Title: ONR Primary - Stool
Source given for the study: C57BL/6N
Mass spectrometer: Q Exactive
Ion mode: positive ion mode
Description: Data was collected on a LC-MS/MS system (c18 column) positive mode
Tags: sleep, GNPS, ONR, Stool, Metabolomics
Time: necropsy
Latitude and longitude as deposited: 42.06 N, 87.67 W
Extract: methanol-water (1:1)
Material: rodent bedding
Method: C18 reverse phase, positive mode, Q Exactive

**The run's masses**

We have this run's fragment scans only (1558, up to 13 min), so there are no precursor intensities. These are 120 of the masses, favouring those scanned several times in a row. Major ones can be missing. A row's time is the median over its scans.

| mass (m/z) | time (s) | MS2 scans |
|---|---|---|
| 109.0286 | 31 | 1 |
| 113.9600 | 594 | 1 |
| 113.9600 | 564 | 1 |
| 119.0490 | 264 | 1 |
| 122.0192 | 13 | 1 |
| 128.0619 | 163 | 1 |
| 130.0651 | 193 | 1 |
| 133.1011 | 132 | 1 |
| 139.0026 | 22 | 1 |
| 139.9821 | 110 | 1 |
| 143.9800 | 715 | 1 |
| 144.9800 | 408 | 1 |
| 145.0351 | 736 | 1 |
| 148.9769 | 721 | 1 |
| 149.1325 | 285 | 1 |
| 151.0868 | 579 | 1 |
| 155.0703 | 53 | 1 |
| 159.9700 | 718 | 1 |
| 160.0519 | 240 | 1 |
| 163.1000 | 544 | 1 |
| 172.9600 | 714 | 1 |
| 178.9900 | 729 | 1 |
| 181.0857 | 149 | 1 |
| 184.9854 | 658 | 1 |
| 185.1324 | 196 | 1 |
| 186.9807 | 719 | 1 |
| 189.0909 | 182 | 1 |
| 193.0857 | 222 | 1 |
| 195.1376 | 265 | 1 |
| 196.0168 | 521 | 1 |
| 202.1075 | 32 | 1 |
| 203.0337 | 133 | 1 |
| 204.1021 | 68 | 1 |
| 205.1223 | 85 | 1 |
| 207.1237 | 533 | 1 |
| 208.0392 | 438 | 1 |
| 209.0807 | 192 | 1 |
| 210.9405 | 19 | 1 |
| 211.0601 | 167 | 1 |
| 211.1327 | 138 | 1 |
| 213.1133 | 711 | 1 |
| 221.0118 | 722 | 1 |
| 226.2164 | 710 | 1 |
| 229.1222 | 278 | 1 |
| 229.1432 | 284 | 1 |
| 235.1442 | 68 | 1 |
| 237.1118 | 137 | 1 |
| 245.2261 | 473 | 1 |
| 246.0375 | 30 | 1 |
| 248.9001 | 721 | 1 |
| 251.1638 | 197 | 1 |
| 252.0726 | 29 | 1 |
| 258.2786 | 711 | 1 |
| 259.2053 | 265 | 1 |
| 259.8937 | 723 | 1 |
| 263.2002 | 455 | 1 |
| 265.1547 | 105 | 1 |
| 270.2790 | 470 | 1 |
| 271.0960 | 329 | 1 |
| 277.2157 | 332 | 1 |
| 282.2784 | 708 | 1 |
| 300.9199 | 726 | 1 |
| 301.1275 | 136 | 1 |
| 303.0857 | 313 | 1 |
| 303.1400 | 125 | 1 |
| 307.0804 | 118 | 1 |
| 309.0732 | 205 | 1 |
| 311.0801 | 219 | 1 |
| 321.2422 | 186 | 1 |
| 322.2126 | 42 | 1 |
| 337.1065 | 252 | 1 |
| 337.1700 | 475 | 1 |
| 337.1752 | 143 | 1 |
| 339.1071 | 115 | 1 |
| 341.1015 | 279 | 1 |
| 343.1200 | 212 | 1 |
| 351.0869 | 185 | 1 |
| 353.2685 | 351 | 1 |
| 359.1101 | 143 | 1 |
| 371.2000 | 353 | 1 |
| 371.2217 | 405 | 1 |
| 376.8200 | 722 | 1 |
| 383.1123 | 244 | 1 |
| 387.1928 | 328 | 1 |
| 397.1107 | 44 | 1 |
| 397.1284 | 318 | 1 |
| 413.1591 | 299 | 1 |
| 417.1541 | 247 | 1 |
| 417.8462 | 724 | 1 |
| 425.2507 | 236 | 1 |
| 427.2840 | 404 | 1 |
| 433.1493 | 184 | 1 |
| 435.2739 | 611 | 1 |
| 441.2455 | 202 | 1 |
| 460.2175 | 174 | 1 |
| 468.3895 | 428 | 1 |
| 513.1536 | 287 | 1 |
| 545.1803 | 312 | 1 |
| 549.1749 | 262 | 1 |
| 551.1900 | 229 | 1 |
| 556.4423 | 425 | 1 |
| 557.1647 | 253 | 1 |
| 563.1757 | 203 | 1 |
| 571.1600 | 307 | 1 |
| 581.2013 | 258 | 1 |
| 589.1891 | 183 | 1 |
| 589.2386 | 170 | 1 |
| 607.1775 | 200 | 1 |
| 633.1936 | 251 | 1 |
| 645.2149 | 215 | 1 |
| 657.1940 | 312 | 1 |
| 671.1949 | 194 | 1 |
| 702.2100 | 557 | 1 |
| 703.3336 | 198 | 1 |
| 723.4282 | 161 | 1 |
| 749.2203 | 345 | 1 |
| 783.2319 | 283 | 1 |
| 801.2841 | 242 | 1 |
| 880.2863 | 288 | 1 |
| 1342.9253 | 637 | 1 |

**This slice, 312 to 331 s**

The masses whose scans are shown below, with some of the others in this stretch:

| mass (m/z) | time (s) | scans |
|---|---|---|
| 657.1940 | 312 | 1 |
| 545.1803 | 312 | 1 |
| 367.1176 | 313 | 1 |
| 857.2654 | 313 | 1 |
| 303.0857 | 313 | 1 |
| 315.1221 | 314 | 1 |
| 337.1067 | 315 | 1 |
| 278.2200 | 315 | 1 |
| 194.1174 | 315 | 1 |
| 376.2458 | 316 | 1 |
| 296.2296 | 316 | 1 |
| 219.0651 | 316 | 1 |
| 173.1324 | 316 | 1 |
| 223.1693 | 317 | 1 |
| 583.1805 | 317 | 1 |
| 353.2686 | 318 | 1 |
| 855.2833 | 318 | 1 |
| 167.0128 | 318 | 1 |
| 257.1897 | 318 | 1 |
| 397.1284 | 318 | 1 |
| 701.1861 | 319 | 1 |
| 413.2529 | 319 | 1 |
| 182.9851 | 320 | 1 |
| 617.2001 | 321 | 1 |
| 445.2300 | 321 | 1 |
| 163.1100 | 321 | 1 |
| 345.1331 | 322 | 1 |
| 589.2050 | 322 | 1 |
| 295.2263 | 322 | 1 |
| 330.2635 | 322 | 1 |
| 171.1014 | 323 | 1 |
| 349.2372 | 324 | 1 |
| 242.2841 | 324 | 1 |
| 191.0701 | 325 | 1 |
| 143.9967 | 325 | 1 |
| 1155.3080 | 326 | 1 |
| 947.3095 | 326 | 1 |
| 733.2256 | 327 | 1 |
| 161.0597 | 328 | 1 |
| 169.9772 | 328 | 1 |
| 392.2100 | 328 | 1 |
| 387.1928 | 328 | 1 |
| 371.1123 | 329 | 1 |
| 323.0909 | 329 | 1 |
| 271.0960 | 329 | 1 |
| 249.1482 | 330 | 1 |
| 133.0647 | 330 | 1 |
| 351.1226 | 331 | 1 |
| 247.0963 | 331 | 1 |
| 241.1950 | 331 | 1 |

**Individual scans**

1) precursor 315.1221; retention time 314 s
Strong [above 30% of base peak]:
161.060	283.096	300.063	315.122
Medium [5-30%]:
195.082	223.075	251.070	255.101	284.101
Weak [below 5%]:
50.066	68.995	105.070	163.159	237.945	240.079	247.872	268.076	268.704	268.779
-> Neutral losses: CH4O to 283.096, C2H4O2 to 255.101. No formula scored well. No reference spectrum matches.

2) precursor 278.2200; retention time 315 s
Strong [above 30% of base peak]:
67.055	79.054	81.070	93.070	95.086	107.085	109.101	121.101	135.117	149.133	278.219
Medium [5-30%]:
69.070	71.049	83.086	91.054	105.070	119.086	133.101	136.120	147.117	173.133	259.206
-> Fragments with one fitting formula: 109.101 C8H13+, 95.086 C7H11+, 83.086 C6H11+, 81.070 C6H9+, 71.049 C4H7O+, 69.070 C5H9+, 67.055 C5H7+. Ranked ion formulas (unconfirmed): C14H29N3NaO+, score 0.09. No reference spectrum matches.

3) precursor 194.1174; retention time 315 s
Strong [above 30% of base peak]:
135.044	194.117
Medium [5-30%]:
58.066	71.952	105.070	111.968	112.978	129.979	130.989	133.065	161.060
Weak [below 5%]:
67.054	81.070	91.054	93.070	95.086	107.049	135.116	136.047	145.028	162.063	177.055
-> Likely formula C11H16NO2 ([M]+, ion C11H16NO2+). (p = 0.78).
Chance of each structure for C11H16NO2 [M]+: (4-carboxyphenyl)methyl-trimethylazanium, C[N+](C)(C)Cc1ccc(C(=O)O)cc1: 0.48; (3-carboxyphenyl)methyl-trimethylazanium, C[N+](C)(C)Cc1cccc(C(=O)O)c1: 0.03; something else: 0.49
Assigned peaks: 194.117 C11H16NO2+ precursor; 135.044 C8H7O2+ (C3H9N lost); 133.065 C9H9O+ (C2H7NO lost); 107.049 C7H7O+ (C4H9NO lost); 105.070 C8H9+ (C3H7NO2 lost); 91.054 C7H7+ (C4H9NO2 lost); 81.070 C6H9+ (C5H7NO2 lost); 58.066 C3H8N+ (C8H8O2 lost)

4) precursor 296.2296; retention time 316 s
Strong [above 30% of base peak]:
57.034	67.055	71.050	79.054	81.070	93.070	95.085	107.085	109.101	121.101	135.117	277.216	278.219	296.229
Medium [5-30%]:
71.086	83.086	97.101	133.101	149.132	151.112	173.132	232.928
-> Composition C18H31O3+; not identified further. What was isolated is the M+1 isotope of that ion. (p = 0.93)

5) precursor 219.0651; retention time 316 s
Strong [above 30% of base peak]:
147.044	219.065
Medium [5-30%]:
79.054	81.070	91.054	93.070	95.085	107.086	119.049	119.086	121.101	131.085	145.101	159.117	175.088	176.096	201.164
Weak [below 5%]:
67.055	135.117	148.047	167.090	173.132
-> Best ion formula, uncertain: C12H11O4+. (p = 0.70).
Assigned peaks: 219.065 C12H11O4+ precursor; 147.044 C9H7O2+ (C3H4O2 lost); 131.085 C10H11+ (C2O4 lost); 119.086 C9H11+ (C3O4 lost); 119.049 C8H7O+ (C4H4O3 lost); 91.054 C7H7+ (C5H4O4 lost); 79.054 C6H7+ (C6H4O4 lost)

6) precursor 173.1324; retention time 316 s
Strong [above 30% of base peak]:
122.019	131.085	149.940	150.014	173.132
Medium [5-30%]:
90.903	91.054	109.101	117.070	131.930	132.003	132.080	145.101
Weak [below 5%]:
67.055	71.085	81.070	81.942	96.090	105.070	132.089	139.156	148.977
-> Best ion formula, uncertain: C13H17+.

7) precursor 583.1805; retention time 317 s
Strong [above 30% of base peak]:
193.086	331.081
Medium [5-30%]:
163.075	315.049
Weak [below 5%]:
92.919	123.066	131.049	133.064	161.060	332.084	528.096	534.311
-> Ranked ion formulas (unconfirmed): C30H31O12+, score 0.85. If right, neutral C30H30O12, [M+H]+. Assuming C30H31O12+: assigned ions: 331.081 C17H15O7+, 315.049 C16H11O7+, 193.086 C11H13O3+, 163.075 C10H11O2+, 161.060 C10H9O2+, 133.064 C9H9O+. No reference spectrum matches.

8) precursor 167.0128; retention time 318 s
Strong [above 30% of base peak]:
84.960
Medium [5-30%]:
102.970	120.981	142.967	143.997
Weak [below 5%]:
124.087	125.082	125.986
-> Probably not a sample metabolite as such: calcium adduct ion, CaC5H7N2O2+. (p = 0.86)

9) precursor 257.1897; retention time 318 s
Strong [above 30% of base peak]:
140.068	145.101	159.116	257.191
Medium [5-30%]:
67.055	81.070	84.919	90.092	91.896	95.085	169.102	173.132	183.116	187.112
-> Composition C18H25O+; not identified further. (p = 0.95).
Chance of each structure: Nandrolone, CC12CCC3C4CCC(=O)C=C4CCC3C1CCC2O as [M+H-H2O]+: 0.23; Cc1c(CC=O)cc2c3c1CCC3(C)CCC2(C)C as [M+H]+: 0.11; CC12CCC3C4C=CC=CC4CCC3C1CCC2=O as [M+H]+: 0.06; something else: 0.60
Assigned peaks: 257.191 C18H25O+ precursor; 187.112 C13H15O+ (C5H10 lost); 173.132 C13H17+ (C5H8O lost); 169.102 C13H13+ (C5H12O lost); 159.116 C12H15+ (C6H10O lost); 145.101 C11H13+ (C7H12O lost); 95.085 C7H11+ (C11H14O lost); 81.070 C6H9+ (C12H16O lost); 67.055 C5H7+ (C13H18O lost)

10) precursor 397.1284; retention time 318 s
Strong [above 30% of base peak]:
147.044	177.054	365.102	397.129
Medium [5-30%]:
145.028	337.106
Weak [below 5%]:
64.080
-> Likely formula C22H20O7 ([M+H]+, ion C22H21O7+). (p = 0.74).
Assigned peaks: 397.129 C22H21O7+ precursor; 365.102 C21H17O6+ (CH4O lost); 337.106 C20H17O5+ (C2H4O2 lost); 177.054 C10H9O3+; 147.044 C9H7O2+; 145.028 C9H5O2+

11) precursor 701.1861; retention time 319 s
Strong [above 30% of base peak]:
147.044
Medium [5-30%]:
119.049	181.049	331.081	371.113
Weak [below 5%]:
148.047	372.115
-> Best ion formula, uncertain: C37H33O14+. A better scan would help confirm this. (p = 0.73).
Assigned peaks: 371.113 C20H19O7+; 331.081 C17H15O7+; 181.049 C9H9O4+; 147.044 C9H7O2+; 119.049 C8H7O+

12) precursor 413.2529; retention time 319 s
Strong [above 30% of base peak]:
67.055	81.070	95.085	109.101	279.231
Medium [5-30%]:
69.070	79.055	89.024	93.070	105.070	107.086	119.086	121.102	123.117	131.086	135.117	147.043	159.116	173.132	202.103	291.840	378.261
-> Likely formula C22H36O7 ([M+H]+, ion C22H37O7+). (p = 0.94).
Assigned peaks: 279.231 C18H31O2+ (C4H6O5 lost); 173.132 C13H17+; 159.116 C12H15+; 147.043 C9H7O2+; 135.117 C10H15+; 131.086 C10H11+; 123.117 C9H15+; 121.102 C9H13+; 119.086 C9H11+; 109.101 C8H13+; 107.086 C8H11+; 105.070 C8H9+; 95.085 C7H11+; 93.070 C7H9+; 89.024 C3H5O3+; 81.070 C6H9+; 79.055 C6H7+; 69.070 C5H9+; 67.055 C5H7+

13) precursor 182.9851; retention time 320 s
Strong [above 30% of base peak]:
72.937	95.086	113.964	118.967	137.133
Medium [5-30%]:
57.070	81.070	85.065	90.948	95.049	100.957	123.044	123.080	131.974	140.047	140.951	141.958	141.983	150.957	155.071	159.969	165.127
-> Likely inorganic or metal-containing ion. (p = 0.80)

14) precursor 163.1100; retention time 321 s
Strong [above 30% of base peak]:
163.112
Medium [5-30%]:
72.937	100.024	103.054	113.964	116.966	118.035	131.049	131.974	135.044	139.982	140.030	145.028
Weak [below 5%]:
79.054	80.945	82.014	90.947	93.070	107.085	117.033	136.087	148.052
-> Fragments with one fitting formula: 107.085 C8H11+, 103.054 C8H7+, 93.070 C7H9+, 79.054 C6H7+. No formula scored well. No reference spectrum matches.

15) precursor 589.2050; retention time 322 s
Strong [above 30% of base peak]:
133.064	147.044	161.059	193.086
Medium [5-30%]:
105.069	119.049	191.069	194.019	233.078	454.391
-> Best ion formula, uncertain: C31H34NaO10+. (p = 0.58).
Assigned peaks: 233.078 C11H14NaO4+; 193.086 C11H13O3+; 191.069 C11H11O3+; 161.059 C10H9O2+; 147.044 C9H7O2+; 133.064 C9H9O+; 119.049 C8H7O+; 105.069 C8H9+

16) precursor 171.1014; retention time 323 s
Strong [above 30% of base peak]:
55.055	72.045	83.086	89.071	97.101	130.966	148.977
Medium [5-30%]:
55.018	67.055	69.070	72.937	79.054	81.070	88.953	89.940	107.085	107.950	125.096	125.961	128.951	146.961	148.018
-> Composition C9H15O3+; not identified further. This ion alone may not settle the call.

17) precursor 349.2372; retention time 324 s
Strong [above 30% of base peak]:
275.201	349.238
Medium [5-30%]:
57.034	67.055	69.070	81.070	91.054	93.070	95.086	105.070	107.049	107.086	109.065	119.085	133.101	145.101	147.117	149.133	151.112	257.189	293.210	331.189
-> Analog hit: FA 18:2;O3 | [M+H-2H2O]+ | delta +56.0262 | +C3H4O. Ion formula C21H33O4+. The scaffold is a hypothesis.
Assigned peaks: 349.238 C21H33O4+ precursor; 275.201 C18H27O2+ (C3H6O2 lost); 257.189 C18H25O+ (C3H8O3 lost); 151.112 C10H15O+ (C11H18O3 lost); 149.133 C11H17+; 147.117 C11H15+; 145.101 C11H13+; 133.101 C10H13+; 119.085 C9H11+; 109.065 C7H9O+; 107.086 C8H11+; 107.049 C7H7O+; 105.070 C8H9+; 95.086 C7H11+; 93.070 C7H9+; 91.054 C7H7+; 81.070 C6H9+; 69.070 C5H9+; 67.055 C5H7+

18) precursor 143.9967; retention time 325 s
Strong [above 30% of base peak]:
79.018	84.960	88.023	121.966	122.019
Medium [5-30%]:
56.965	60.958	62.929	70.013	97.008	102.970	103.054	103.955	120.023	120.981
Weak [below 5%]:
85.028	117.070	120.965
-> Fragments with one fitting formula: 79.018 C5H3O+. No formula scored well. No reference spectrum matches.

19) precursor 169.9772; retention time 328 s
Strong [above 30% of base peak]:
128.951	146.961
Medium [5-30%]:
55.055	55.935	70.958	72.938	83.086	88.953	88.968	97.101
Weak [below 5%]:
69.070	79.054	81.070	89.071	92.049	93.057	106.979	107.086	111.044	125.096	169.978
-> Probably not a sample metabolite as such: iron adduct ion, FeC4H6N2O2+. (p = 0.94)

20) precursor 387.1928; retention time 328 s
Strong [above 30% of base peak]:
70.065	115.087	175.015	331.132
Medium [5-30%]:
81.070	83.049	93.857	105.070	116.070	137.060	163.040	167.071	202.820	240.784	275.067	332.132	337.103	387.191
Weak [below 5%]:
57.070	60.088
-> Best ion formula, uncertain: C21H27N2O5+. A better scan would help confirm this. (p = 0.61).
Assigned peaks: 387.191 C21H27N2O5+ precursor; 167.071 C9H11O3+; 163.040 C9H7O3+; 137.060 C8H9O2+; 116.070 C5H10NO2+; 115.087 C5H11N2O+; 105.070 C8H9+; 83.049 C5H7O+; 81.070 C6H9+; 70.065 C4H8N+; 57.070 C4H9+

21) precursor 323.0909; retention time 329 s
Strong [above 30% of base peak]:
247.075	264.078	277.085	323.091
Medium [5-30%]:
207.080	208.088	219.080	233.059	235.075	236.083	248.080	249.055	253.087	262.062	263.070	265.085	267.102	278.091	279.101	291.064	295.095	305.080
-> Likely formula C19H14O5 ([M+H]+, ion C19H15O5+). (p = 0.76).
Assigned peaks: 323.091 C19H15O5+ precursor; 305.080 C19H13O4+ (H2O lost); 291.064 C18H11O4+ (CH4O lost); 279.101 C18H15O3+ (CO2 lost); 277.085 C18H13O3+ (CH2O2 lost); 267.102 C17H15O3+ (C2O2 lost); 265.085 C17H13O3+ (C2H2O2 lost); 264.078 C17H12O3+•; 263.070 C17H11O3+ (C2H4O2 lost); 262.062 C17H10O3+•; 253.087 C16H13O3+ (C3H2O2 lost); 249.055 C16H9O3+ (C3H6O2 lost); 247.075 C17H11O2+ (C2H4O3 lost); 236.083 C16H12O2+•; 235.075 C16H11O2+ (C3H4O3 lost); 233.059 C16H9O2+ (C3H6O3 lost); 219.080 C16H11O+ (C3H4O4 lost); 207.080 C15H11O+ (C4H4O4 lost)

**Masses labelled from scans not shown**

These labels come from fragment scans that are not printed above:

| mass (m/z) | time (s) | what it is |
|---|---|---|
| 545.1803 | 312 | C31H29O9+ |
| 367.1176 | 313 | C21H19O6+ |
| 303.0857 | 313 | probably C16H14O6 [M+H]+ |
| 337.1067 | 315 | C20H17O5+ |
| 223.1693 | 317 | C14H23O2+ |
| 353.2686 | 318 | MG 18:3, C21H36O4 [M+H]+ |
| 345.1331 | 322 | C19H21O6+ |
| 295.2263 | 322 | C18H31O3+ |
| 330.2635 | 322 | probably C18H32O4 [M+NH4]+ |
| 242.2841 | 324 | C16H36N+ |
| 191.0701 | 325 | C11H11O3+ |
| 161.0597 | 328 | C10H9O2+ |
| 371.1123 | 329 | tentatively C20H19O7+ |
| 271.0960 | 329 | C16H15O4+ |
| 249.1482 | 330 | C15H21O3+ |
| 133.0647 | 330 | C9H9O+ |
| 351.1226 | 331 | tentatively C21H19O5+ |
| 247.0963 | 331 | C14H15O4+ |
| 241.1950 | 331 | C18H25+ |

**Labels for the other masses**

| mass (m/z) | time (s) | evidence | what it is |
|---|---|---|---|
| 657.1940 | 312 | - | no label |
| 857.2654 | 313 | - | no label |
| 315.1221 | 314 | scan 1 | no label |
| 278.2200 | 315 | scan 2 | no label |
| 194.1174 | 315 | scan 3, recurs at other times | probably C11H16NO2 [M]+ (perhaps background, or a peak's tail) |
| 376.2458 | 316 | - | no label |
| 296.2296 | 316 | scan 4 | perhaps an isotope peak of C18H31O3+ |
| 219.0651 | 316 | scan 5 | tentatively C12H11O4+ |
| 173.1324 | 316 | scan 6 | tentatively C13H17+ |
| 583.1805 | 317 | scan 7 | no label |
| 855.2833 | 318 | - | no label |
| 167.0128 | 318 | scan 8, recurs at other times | probably a calcium adduct ion (perhaps background, or a peak's tail) |
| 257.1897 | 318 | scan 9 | C18H25O+ |
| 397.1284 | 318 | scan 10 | probably C22H20O7 [M+H]+ |
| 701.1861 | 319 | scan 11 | tentatively C37H33O14+ |
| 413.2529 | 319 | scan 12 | probably C22H36O7 [M+H]+ |
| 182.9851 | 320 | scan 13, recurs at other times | probably an inorganic or metal-containing ion (perhaps background, or a peak's tail) |
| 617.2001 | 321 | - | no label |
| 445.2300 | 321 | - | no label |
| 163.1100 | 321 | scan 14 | no label |
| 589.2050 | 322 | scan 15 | tentatively C31H34NaO10+ |
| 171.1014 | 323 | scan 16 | probably C9H15O3+ |
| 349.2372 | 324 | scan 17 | C21H33O4+ |
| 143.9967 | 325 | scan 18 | no label |
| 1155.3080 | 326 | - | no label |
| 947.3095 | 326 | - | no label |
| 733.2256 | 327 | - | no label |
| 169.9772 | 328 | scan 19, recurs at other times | probably an iron adduct ion (perhaps background, or a peak's tail) |
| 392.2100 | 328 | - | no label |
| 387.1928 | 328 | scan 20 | tentatively C21H27N2O5+ |
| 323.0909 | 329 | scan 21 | probably C19H14O5 [M+H]+ |